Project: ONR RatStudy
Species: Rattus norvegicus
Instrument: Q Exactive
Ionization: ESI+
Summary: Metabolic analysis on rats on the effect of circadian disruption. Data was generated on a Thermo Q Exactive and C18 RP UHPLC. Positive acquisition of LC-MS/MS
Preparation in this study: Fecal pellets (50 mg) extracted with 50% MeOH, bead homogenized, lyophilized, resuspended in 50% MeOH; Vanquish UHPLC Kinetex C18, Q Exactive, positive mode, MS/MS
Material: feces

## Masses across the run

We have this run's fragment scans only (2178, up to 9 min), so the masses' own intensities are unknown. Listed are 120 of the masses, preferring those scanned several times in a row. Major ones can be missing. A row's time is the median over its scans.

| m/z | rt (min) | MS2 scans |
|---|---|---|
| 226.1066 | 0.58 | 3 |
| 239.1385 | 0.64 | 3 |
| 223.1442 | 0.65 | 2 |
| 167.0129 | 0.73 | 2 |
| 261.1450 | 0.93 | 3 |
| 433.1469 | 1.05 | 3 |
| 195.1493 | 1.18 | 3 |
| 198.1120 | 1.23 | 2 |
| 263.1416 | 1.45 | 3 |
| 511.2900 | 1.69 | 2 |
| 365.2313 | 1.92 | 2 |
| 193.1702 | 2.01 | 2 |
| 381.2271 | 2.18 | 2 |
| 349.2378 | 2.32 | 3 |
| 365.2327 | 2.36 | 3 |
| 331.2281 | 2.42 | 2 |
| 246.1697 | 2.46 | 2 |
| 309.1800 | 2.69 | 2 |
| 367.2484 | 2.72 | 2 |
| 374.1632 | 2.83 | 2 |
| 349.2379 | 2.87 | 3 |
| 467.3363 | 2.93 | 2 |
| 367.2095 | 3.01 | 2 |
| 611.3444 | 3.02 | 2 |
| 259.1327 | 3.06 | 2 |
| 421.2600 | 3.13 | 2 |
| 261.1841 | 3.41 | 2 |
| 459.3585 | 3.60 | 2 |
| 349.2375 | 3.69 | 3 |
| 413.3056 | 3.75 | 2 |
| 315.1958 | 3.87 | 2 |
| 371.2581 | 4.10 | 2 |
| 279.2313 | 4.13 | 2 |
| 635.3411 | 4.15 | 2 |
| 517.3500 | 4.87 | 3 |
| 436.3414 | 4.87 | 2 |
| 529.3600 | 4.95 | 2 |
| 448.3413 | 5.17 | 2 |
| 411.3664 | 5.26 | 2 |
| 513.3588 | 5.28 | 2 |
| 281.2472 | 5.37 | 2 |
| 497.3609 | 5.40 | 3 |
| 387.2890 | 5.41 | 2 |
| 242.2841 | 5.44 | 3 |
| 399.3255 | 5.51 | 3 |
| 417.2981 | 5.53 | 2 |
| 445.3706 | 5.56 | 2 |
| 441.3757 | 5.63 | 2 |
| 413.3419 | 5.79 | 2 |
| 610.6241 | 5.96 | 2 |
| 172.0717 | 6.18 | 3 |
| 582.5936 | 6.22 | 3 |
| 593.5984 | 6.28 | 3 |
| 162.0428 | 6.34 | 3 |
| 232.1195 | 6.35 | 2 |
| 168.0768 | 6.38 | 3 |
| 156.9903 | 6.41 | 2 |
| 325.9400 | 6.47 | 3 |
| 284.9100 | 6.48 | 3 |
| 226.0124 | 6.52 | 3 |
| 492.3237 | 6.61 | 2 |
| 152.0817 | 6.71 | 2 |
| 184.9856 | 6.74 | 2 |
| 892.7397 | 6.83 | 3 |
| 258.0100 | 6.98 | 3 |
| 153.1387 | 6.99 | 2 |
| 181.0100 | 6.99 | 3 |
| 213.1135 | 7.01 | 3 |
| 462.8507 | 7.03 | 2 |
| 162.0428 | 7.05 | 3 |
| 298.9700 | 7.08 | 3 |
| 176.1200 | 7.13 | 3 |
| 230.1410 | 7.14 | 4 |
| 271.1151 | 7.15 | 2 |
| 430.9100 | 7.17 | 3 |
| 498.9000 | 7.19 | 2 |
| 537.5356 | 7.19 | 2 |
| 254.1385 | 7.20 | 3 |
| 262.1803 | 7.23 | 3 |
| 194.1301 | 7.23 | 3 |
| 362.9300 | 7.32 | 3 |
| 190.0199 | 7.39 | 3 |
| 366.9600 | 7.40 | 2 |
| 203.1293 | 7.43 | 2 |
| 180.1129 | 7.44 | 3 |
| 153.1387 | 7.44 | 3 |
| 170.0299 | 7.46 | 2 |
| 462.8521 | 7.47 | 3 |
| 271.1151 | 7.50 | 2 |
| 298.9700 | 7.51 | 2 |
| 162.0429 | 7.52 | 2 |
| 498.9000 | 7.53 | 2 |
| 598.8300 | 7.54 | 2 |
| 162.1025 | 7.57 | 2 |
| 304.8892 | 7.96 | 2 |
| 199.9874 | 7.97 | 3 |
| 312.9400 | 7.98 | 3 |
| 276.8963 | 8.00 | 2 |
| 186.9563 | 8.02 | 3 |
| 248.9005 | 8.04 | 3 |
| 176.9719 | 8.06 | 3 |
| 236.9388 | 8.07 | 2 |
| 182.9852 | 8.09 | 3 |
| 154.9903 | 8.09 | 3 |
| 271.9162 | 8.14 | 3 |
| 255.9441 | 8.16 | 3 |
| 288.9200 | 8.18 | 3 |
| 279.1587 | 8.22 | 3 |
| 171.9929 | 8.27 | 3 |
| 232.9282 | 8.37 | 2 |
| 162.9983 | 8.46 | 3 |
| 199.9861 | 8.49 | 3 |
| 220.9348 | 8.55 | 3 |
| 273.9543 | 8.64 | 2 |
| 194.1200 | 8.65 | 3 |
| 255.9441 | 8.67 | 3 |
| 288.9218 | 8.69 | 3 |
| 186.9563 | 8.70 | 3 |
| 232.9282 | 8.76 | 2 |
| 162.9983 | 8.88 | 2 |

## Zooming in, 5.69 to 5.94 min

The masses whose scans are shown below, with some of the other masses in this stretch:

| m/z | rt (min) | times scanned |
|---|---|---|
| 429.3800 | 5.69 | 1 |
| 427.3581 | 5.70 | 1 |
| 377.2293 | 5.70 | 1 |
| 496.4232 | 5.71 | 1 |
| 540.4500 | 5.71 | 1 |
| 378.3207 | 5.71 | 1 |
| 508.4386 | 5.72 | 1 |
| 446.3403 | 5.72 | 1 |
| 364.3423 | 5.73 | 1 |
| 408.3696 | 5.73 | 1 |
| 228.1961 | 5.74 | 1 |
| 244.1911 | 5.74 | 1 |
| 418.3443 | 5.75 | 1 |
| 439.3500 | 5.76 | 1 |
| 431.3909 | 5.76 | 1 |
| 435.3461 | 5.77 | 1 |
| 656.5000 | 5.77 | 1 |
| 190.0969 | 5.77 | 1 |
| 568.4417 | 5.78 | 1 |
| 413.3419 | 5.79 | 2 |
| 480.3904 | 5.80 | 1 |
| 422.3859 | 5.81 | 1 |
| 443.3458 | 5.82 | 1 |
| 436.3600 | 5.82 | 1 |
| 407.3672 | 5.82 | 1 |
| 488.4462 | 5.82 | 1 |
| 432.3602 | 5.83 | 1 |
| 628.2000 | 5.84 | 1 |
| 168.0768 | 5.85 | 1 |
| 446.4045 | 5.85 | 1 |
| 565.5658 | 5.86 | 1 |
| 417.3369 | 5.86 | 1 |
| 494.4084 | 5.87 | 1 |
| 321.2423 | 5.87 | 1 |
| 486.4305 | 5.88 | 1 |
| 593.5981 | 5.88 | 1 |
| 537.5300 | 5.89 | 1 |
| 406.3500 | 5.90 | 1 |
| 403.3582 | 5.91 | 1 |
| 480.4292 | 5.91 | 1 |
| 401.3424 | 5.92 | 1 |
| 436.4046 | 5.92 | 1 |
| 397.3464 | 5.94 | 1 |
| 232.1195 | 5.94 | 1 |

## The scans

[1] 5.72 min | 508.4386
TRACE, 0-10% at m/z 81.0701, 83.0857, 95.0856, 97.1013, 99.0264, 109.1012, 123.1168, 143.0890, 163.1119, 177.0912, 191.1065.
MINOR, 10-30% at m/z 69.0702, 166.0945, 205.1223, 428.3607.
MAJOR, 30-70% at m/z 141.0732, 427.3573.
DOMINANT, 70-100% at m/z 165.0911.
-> Tentative composition C31H58NO4+. This scan alone may not settle the call.
Fragment ions:
  m/z 427.3573 C29H47O2+
  m/z 205.1223 C13H17O2+
  m/z 191.1065 C12H15O2+
  m/z 177.0912 C11H13O2+
  m/z 165.0911 C10H13O2+
  m/z 163.1119 C11H15O+
  m/z 123.1168 C9H15+
  m/z 109.1012 C8H13+
  m/z 97.1013 C7H13+
  m/z 95.0856 C7H11+
  m/z 83.0857 C6H11+
  m/z 81.0701 C6H9+
  m/z 69.0702 C5H9+

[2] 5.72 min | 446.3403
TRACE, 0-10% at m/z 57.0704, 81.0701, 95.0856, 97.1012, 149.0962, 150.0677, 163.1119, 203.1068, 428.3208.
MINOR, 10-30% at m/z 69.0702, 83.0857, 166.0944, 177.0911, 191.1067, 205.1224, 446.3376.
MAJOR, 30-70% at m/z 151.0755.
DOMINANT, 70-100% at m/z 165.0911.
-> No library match. Formula candidates: C26H44N3O3+ 0.17; C24H49NO4P+ 0.14. By mass alone: 97.1012 C7H13+, 95.0856 C7H11+, 83.0857 C6H11+, 81.0701 C6H9+, 69.0702 C5H9+, 57.0704 C4H9+.

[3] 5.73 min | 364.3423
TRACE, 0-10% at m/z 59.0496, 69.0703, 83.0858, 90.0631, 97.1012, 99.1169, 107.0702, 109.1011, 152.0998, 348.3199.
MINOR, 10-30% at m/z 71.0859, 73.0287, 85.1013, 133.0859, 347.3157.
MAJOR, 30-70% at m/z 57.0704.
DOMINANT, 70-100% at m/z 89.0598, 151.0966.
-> Likely 2-[2-(2-tetradecoxyethoxy)ethoxy]ethanol, CCCCCCCCCCCCCCOCCOCCOCCO or a close isomer (C20H42O4, [M+NH4]+). Class: Organooxygen compounds.
Fragment ions:
  m/z 347.3157 C20H43O4+ (NH3 lost)
  m/z 151.0966 C6H15O4+
  m/z 107.0702 C4H11O3+
  m/z 85.1013 C6H13+
  m/z 73.0287 C3H5O2+
  m/z 71.0859 C5H11+
  m/z 59.0496 C3H7O+
  m/z 57.0704 C4H9+

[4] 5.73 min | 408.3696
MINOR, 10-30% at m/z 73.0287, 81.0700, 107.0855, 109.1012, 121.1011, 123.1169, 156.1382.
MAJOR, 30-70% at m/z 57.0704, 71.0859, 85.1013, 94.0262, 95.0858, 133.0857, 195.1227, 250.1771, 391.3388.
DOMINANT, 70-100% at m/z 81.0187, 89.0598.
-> Tentative composition C22H50NO5+.
Fragment ions:
  m/z 195.1227 C8H19O5+
  m/z 156.1382 C9H18NO+
  m/z 123.1169 C9H15+
  m/z 109.1012 C8H13+
  m/z 107.0855 C8H11+
  m/z 95.0858 C7H11+
  m/z 85.1013 C6H13+
  m/z 81.0700 C6H9+
  m/z 73.0287 C3H5O2+
  m/z 71.0859 C5H11+
  m/z 57.0704 C4H9+

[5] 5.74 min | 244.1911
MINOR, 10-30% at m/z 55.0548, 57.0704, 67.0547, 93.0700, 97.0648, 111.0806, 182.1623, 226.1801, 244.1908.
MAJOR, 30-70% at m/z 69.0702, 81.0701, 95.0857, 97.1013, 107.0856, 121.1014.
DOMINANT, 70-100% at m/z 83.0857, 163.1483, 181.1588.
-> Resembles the [M+H]+ spectrum of Brassylic acid (O=C(O)CCCCCCCCCCCC(=O)O, m/z 245.1747); the precursor differs by +HN -O. So [M+H]+ of C13H25NO3. Reads as O replaced by NH (such as acid to amide). The formula is firmer than the structure.
Fragment ions:
  m/z 244.1908 C13H26NO3+ precursor
  m/z 226.1801 C13H24NO2+ (H2O lost)
  m/z 181.1588 C12H21O+ (CH5NO2 lost)
  m/z 163.1483 C12H19+
  m/z 111.0806 C7H11O+ (C6H15NO2 lost)
  m/z 107.0856 C8H11+
  m/z 97.1013 C7H13+ (C6H13NO3 lost)
  m/z 97.0648 C6H9O+ (C7H17NO2 lost)
  m/z 95.0857 C7H11+ (C6H15NO3 lost)
  m/z 93.0700 C7H9+
  m/z 83.0857 C6H11+ (C7H15NO3 lost)
  m/z 81.0701 C6H9+ (C7H17NO3 lost)
  m/z 69.0702 C5H9+ (C8H17NO3 lost)
  m/z 67.0547 C5H7+ (C8H19NO3 lost)
  m/z 57.0704 C4H9+ (C9H17NO3 lost)
  m/z 55.0548 C4H7+ (C9H19NO3 lost)

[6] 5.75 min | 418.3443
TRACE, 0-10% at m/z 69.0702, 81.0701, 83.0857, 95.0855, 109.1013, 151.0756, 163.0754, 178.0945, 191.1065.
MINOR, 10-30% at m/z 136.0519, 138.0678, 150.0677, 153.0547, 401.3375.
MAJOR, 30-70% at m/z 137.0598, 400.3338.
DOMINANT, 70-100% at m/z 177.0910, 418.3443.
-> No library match. Formula candidates: C23H49NO3P+ 0.15. Mass differences fit H2O to 400.3338. By mass alone: 109.1013 C8H13+, 95.0855 C7H11+, 83.0857 C6H11+, 81.0701 C6H9+, 69.0702 C5H9+.

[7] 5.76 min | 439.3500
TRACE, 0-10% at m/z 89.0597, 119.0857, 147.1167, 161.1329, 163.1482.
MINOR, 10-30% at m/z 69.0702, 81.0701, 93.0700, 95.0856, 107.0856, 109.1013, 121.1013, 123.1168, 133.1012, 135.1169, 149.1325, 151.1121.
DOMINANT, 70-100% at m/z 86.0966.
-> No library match. Formula candidates: C25H47N2O4+ 0.13. By mass alone: 163.1482 C12H19+, 161.1329 C12H17+, 149.1325 C11H17+, 147.1167 C11H15+, 135.1169 C10H15+, 133.1012 C10H13+, 123.1168 C9H15+, 119.0857 C9H11+, 109.1013 C8H13+, 107.0856 C8H11+, 95.0856 C7H11+, 93.0700 C7H9+, 89.0597 C4H9O2+, 86.0966 C5H12N+, 81.0701 C6H9+, 69.0702 C5H9+. Possible markers: 86.0966 (leucine or isoleucine immonium).

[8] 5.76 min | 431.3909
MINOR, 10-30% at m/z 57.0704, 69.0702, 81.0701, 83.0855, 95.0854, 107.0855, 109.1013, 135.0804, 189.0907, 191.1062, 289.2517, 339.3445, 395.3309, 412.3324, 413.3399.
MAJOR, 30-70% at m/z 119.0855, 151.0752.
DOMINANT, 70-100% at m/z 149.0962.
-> Likely formula C29H50O2 ([M+H]+, ion C29H51O2+).
Candidates for C29H50O2 [M+H]+, with the chance of each:
  alpha-Tocopherol, Cc1c(C)c2c(c(C)c1O)CCC(C)(CCCC(C)CCCC(C)CCCC(C)C)O2, p=0.45
  Cc1c(C)c2c(c(C)c1O)CC(CCCC(C)CCCC(C)CCCC(C)C)C(C)O2, p=0.06
  CC1=C(C)C(=O)C(CCC(C)CCCC(C)CCCC(C)CCCC(C)C)=C(C)C1=O, p=0.05
  Cc1c(C)c2c(c(C)c1O)C(C)C(C)(CCCC(C)CCCC(C)CCCC(C)C)O2 (in silico), p=0.03
  something else, p=0.41
Fragment ions:
  m/z 289.2517 C20H33O+ (C9H18O lost)
  m/z 191.1062 C12H15O2+
  m/z 151.0752 C9H11O2+
  m/z 149.0962 C10H13O+
  m/z 135.0804 C9H11O+
  m/z 119.0855 C9H11+
  m/z 109.1013 C8H13+
  m/z 107.0855 C8H11+
  m/z 95.0854 C7H11+
  m/z 83.0855 C6H11+
  m/z 81.0701 C6H9+
  m/z 69.0702 C5H9+
  m/z 57.0704 C4H9+

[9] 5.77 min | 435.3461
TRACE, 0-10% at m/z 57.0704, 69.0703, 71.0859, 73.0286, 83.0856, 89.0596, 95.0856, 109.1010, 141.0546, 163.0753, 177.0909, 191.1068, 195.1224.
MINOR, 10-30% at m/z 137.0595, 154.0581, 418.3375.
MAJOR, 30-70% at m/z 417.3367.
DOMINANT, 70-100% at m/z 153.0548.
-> Ion formula C27H47O4+; adduct and structure open.
Fragment ions:
  m/z 417.3367 C27H45O3+ (H2O lost)
  m/z 191.1068 C12H15O2+
  m/z 177.0909 C11H13O2+
  m/z 163.0753 C10H11O2+
  m/z 153.0548 C8H9O3+
  m/z 141.0546 C7H9O3+
  m/z 137.0595 C8H9O2+
  m/z 95.0856 C7H11+
  m/z 83.0856 C6H11+
  m/z 73.0286 C3H5O2+
  m/z 71.0859 C5H11+
  m/z 69.0703 C5H9+
  m/z 57.0704 C4H9+

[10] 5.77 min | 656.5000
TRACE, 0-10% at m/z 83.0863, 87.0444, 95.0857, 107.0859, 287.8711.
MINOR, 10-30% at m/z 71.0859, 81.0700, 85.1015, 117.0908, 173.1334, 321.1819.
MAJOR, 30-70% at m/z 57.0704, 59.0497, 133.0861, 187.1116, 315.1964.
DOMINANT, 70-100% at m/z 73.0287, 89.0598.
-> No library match. No formula scored well. By mass alone: 173.1334 C13H17+, 107.0859 C8H11+, 95.0857 C7H11+, 89.0598 C4H9O2+, 87.0444 C4H7O2+, 85.1015 C6H13+, 83.0863 C6H11+, 81.0700 C6H9+, 73.0287 C3H5O2+, 71.0859 C5H11+, 59.0497 C3H7O+, 57.0704 C4H9+. Possible markers: 89.0598 (polyethylene glycol unit).

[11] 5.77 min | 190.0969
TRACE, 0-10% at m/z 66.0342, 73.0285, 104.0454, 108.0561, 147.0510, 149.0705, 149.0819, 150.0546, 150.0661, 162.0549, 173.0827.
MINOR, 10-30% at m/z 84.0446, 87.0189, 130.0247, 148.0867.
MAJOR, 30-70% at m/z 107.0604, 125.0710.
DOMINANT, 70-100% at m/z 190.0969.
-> Likely formula C10H11N3O ([M+H]+, ion C10H12N3O+).
Candidates for C10H11N3O [M+H]+, with the chance of each:
  Cc1cc(C)n2c(=O)cc(C)nc2n1 (in silico), p=0.22
  something else, p=0.78
Fragment ions:
  m/z 190.0969 C10H12N3O+ precursor
  m/z 150.0661 C7H8N3O+ (C3H4 lost)
  m/z 149.0705 C8H9N2O+ (C2H3N lost)
  m/z 148.0867 C8H10N3+ (C2H2O lost)
  m/z 125.0710 C6H9N2O+ (C4H3N lost)
  m/z 108.0561 C5H6N3+ (C5H6O lost)
  m/z 107.0604 C6H7N2+ (C4H5NO lost)
  m/z 84.0446 C4H6NO+ (C6H6N2 lost)
  m/z 66.0342 C4H4N+ (C6H8N2O lost)

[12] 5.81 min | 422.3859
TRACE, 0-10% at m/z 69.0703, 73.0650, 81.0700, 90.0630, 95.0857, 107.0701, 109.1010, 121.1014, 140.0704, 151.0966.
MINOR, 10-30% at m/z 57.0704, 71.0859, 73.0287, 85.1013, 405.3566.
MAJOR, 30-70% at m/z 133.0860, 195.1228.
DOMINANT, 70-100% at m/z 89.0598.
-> Likely formula C23H48O5 ([M+NH4]+, ion C23H52NO5+). This scan alone may not settle the call.
Candidates for C23H48O5 [M+NH4]+, with the chance of each:
  2-[2-[2-(2-pentadecoxyethoxy)ethoxy]ethoxy]ethanol, CCCCCCCCCCCCCCCOCCOCCOCCOCCO, p=0.34
  something else, p=0.66
Fragment ions:
  m/z 405.3566 C23H49O5+ (NH3 lost)
  m/z 195.1228 C8H19O5+
  m/z 151.0966 C6H15O4+
  m/z 109.1010 C8H13+
  m/z 107.0701 C4H11O3+
  m/z 95.0857 C7H11+
  m/z 85.1013 C6H13+
  m/z 81.0700 C6H9+
  m/z 73.0650 C4H9O+
  m/z 73.0287 C3H5O2+
  m/z 71.0859 C5H11+
  m/z 69.0703 C5H9+
  m/z 57.0704 C4H9+

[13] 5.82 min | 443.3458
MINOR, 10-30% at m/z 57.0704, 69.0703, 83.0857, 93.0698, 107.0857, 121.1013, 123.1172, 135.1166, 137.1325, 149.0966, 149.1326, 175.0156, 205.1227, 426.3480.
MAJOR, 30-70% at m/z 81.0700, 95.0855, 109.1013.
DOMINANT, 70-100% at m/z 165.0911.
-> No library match. Formula candidates: C24H47N2O5+ 0.81. Top candidate: [M+H]+ of C24H46N2O5. If C24H47N2O5+: assigned ions: 205.1227 C13H17O2+, 165.0911 C10H13O2+, 149.1326 C11H17+, 149.0966 C10H13O+, 137.1325 C10H17+, 135.1166 C10H15+, 123.1172 C9H15+, 109.1013 C8H13+, 107.0857 C8H11+, 95.0855 C7H11+, 93.0698 C7H9+, 83.0857 C6H11+, 81.0700 C6H9+, 69.0703 C5H9+, 57.0704 C4H9+.

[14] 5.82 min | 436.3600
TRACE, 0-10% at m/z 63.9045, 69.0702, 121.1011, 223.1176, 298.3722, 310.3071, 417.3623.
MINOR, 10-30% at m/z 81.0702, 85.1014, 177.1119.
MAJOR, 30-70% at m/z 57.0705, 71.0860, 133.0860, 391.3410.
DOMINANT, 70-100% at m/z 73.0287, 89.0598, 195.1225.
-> Likely formula C23H46O6 ([M+NH4]+, ion C23H50NO6+).
Candidates for C23H46O6 [M+NH4]+, with the chance of each:
  CCCCCCCCCCCCCCOCCOCCOCCOCCOC=O (in silico), p=0.21
  something else, p=0.79
Fragment ions:
  m/z 391.3410 C22H47O5+ (CH3NO lost)
  m/z 223.1176 C9H19O6+
  m/z 195.1225 C8H19O5+
  m/z 85.1014 C6H13+
  m/z 81.0702 C6H9+
  m/z 73.0287 C3H5O2+
  m/z 71.0860 C5H11+
  m/z 69.0702 C5H9+
  m/z 57.0705 C4H9+

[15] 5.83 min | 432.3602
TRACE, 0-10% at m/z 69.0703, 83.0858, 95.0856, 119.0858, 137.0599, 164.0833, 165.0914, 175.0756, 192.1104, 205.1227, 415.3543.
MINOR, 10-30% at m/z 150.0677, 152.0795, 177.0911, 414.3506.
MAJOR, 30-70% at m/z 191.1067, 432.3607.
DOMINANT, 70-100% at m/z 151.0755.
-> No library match. Formula candidates: C26H46N3O2+ 0.51. Top candidate: [M+H]+ of C26H45N3O2. If C26H46N3O2+: assigned product ions: 414.3506 C26H44N3O+, 205.1227 C13H17O2+, 191.1067 C12H15O2+, 177.0911 C11H13O2+, 175.0756 C11H11O2+, 165.0914 C10H13O2+, 151.0755 C9H11O2+, 69.0703 C5H9+. Mass differences fit H2O to 414.3506.

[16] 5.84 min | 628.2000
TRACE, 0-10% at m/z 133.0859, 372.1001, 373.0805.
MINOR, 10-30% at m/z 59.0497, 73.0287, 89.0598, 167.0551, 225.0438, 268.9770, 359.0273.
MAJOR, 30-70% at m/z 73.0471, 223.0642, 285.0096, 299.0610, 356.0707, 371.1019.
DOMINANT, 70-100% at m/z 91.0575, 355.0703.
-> Reads as siloxane background ion.

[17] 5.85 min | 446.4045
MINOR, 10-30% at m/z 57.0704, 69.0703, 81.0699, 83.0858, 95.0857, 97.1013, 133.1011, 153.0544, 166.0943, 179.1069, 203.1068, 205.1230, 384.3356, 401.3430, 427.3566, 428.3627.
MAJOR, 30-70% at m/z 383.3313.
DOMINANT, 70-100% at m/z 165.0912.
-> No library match. No formula scored well. By mass alone: 133.1011 C10H13+, 97.1013 C7H13+, 95.0857 C7H11+, 83.0858 C6H11+, 81.0699 C6H9+, 69.0703 C5H9+, 57.0704 C4H9+.

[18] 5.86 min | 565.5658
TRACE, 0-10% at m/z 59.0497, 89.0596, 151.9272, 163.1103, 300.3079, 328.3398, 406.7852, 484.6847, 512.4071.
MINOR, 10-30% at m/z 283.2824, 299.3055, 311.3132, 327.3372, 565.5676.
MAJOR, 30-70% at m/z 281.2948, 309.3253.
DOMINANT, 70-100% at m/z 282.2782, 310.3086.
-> Likely N-[2-(hexadecanoylamino)ethyl]octadecanamide, CCCCCCCCCCCCCCCCCC(=O)NCCNC(=O)CCCCCCCCCCCCCCC or a close isomer (C36H72N2O2, [M+H]+). Class: Fatty Acyls.
Fragment ions:
  m/z 565.5676 C36H73N2O2+ precursor
  m/z 327.3372 C20H43N2O+
  m/z 310.3086 C20H40NO+
  m/z 309.3253 C20H41N2+
  m/z 299.3055 C18H39N2O+
  m/z 282.2782 C18H36NO+
  m/z 281.2948 C18H37N2+

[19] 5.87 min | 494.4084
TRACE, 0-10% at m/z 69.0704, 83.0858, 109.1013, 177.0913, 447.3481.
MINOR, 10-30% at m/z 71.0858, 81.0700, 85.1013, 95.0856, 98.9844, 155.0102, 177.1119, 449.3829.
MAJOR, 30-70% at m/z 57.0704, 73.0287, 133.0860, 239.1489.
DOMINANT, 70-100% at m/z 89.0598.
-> Likely formula C26H52O7 ([M+NH4]+, ion C26H56NO7+). This scan alone may not settle the call.
Candidates for C26H52O7 [M+NH4]+, with the chance of each:
  CCCCCCCCCCCCCCCOCCOCCOCCOCCOCCOC=O (in silico), p=0.07
  CCCCCCCCCCCCCCCC(=O)OCCOCCOCCOCCOCCO, p=0.03
  something else, p=0.90
Fragment ions:
  m/z 449.3829 C25H53O6+ (CH3NO lost)
  m/z 239.1489 C10H23O6+
  m/z 177.0913 C11H13O2+
  m/z 109.1013 C8H13+
  m/z 95.0856 C7H11+
  m/z 85.1013 C6H13+
  m/z 83.0858 C6H11+
  m/z 81.0700 C6H9+
  m/z 73.0287 C3H5O2+
  m/z 71.0858 C5H11+
  m/z 69.0704 C5H9+
  m/z 57.0704 C4H9+

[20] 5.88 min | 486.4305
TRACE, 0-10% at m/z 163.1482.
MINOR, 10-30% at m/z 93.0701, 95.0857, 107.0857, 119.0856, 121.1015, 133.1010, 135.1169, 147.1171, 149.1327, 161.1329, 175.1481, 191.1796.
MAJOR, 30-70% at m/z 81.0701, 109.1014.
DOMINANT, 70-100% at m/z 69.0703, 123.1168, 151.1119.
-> Tentative composition C32H56NO2+.
Fragment ions:
  m/z 191.1796 C14H23+
  m/z 175.1481 C13H19+
  m/z 163.1482 C12H19+
  m/z 161.1329 C12H17+
  m/z 151.1119 C10H15O+
  m/z 149.1327 C11H17+
  m/z 147.1171 C11H15+
  m/z 135.1169 C10H15+
  m/z 133.1010 C10H13+
  m/z 123.1168 C9H15+
  m/z 119.0856 C9H11+
  m/z 109.1014 C8H13+
  m/z 107.0857 C8H11+
  m/z 95.0857 C7H11+
  m/z 93.0701 C7H9+
  m/z 81.0701 C6H9+
  m/z 69.0703 C5H9+

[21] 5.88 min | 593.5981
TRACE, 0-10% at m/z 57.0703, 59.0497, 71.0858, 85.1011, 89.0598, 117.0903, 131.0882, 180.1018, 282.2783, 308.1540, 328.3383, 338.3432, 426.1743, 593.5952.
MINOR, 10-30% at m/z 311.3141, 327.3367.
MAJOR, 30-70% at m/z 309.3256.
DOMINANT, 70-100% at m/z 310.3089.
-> Likely CCCCCCCCCCCCCCCCCC(=O)NCCNC(=O)CCCCCCCCCCCCCCCCC or a close isomer (C38H76N2O2, [M+H]+). Class: Fatty Acyls.
Fragment ions:
  m/z 593.5952 C38H77N2O2+ precursor
  m/z 327.3367 C20H43N2O+
  m/z 310.3089 C20H40NO+
  m/z 309.3256 C20H41N2+

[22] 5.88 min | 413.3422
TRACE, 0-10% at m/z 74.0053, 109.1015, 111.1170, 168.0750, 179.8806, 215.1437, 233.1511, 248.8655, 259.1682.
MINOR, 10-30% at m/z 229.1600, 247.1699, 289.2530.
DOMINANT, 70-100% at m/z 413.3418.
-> Tentative composition C28H45O2+.
Candidates, with the chance of each:
  (4-hexylcyclohexyl) 4-(4-propylcyclohexyl)benzoate, CCCCCCC1CCC(OC(=O)c2ccc(C3CCC(CCC)CC3)cc2)CC1 as [M+H]+, p=0.13
  CC(C)C(C)C=CC(C)C1CCC2C1(C)CCC1C23CCC2(CC(O)CCC12C)OO3 as [M+H-H2O]+, p=0.06
  C=C(CCC(C)C1CCC2C3=C(CCC21C)C1(C)CCC(O)CC1C(=C)O3)C(C)C as [M+H]+, p=0.06
  CCCCCCC1CCC(c2ccc(OC(=O)C3CCC(CCC)CC3)cc2)CC1 as [M+H]+, p=0.05
  5alpha-ergost-24(28)-ene-3,6-dione, C=C(CCC(C)C1CCC2C3CC(=O)C4CC(=O)CCC4(C)C3CCC12C)C(C)C as [M+H]+, p=0.04
  something else, p=0.66
Fragment ions:
  m/z 413.3418 C28H45O2+ precursor
  m/z 289.2530 C20H33O+ (C8H12O lost)
  m/z 259.1682 C17H23O2+ (C11H22 lost)
  m/z 247.1699 C16H23O2+ (C12H22 lost)
  m/z 229.1600 C16H21O+ (C12H24O lost)
  m/z 215.1437 C15H19O+ (C13H26O lost)
  m/z 111.1170 C8H15+
  m/z 109.1015 C8H13+

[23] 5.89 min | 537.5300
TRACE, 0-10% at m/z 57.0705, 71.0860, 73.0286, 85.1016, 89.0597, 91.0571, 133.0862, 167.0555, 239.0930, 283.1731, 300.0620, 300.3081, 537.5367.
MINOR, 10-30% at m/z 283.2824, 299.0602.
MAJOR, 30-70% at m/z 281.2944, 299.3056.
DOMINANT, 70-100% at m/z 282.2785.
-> Likely N-[2-(hexadecanoylamino)ethyl]hexadecanamide, CCCCCCCCCCCCCCCC(=O)NCCNC(=O)CCCCCCCCCCCCCCC or a close isomer (C34H68N2O2, [M+H]+). Class: Fatty Acyls.
Fragment ions:
  m/z 537.5367 C34H69N2O2+ precursor
  m/z 299.3056 C18H39N2O+
  m/z 282.2785 C18H36NO+
  m/z 281.2944 C18H37N2+
  m/z 71.0860 C5H11+

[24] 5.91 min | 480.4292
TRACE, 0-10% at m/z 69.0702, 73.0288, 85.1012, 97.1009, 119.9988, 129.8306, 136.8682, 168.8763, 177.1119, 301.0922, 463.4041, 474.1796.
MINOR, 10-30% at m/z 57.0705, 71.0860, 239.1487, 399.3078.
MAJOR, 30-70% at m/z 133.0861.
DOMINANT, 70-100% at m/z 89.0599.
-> Likely formula C26H54O6 ([M+NH4]+, ion C26H58NO6+).
Candidates for C26H54O6 [M+NH4]+, with the chance of each:
  2-[2-[2-[2-(2-hexadecoxyethoxy)ethoxy]ethoxy]ethoxy]ethanol, CCCCCCCCCCCCCCCCOCCOCCOCCOCCOCCO, p=0.48
  something else, p=0.52
Fragment ions:
  m/z 239.1487 C10H23O6+
  m/z 97.1009 C7H13+
  m/z 85.1012 C6H13+
  m/z 73.0288 C3H5O2+
  m/z 71.0860 C5H11+
  m/z 69.0702 C5H9+
  m/z 57.0705 C4H9+

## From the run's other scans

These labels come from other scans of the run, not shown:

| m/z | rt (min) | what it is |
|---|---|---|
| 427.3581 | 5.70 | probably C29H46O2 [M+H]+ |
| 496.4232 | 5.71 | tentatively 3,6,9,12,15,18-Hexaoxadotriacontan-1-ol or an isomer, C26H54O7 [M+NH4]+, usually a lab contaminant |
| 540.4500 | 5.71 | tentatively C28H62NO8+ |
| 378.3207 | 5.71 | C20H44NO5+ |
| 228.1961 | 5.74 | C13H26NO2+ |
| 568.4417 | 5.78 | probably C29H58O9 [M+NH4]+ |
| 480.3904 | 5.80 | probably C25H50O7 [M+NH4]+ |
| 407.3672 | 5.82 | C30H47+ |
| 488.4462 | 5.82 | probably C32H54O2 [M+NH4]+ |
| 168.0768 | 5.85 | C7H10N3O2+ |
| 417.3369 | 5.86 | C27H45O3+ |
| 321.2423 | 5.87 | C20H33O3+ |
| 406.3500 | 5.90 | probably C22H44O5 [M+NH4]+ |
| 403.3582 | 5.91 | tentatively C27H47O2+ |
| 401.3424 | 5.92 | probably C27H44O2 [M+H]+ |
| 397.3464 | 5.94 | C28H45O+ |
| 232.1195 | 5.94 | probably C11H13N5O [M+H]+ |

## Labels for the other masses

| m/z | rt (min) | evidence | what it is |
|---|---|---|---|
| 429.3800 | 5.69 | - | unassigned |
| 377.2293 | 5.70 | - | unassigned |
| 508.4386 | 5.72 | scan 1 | tentatively C31H58NO4+ |
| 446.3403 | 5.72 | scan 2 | unassigned |
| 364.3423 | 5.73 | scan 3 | likely 2-[2-(2-tetradecoxyethoxy)ethoxy]ethanol or an isomer, C20H42O4 [M+NH4]+, usually a lab contaminant |
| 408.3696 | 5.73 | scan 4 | tentatively C22H50NO5+ |
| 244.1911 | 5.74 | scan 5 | probably C13H25NO3 [M+H]+ |
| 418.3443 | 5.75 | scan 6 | unassigned |
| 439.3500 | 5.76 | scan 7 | unassigned |
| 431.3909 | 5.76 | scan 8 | probably C29H50O2 [M+H]+ |
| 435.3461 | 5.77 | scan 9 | C27H47O4+ |
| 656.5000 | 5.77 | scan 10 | unassigned |
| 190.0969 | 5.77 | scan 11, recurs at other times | probably C10H11N3O [M+H]+ (perhaps background, or a peak's tail) |
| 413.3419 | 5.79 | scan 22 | tentatively C28H45O2+ |
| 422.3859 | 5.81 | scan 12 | probably C23H48O5 [M+NH4]+ |
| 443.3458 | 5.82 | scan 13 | unassigned |
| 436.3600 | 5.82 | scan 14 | probably C23H46O6 [M+NH4]+ |
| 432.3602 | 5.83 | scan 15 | unassigned |
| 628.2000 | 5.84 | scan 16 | probably a siloxane background ion |
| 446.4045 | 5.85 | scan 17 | unassigned |
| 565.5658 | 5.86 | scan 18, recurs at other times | likely N-[2-(hexadecanoylamino)ethyl]octadecanamide or an isomer, C36H72N2O2 [M+H]+, usually a lab contaminant (perhaps background, or a peak's tail) |
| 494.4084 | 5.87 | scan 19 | probably C26H52O7 [M+NH4]+ |
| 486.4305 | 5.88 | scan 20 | tentatively C32H56NO2+ |
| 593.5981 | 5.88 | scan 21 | likely CCCCCCCCCCCCCCCCCC(=O)NCCNC(=O)CCCCCCCCCCCCCCCCC or an isomer, C38H76N2O2 [M+H]+, usually a lab contaminant |
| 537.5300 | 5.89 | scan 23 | likely N-[2-(hexadecanoylamino)ethyl]hexadecanamide or an isomer, C34H68N2O2 [M+H]+, usually a lab contaminant |
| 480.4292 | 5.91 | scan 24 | probably C26H54O6 [M+NH4]+ |
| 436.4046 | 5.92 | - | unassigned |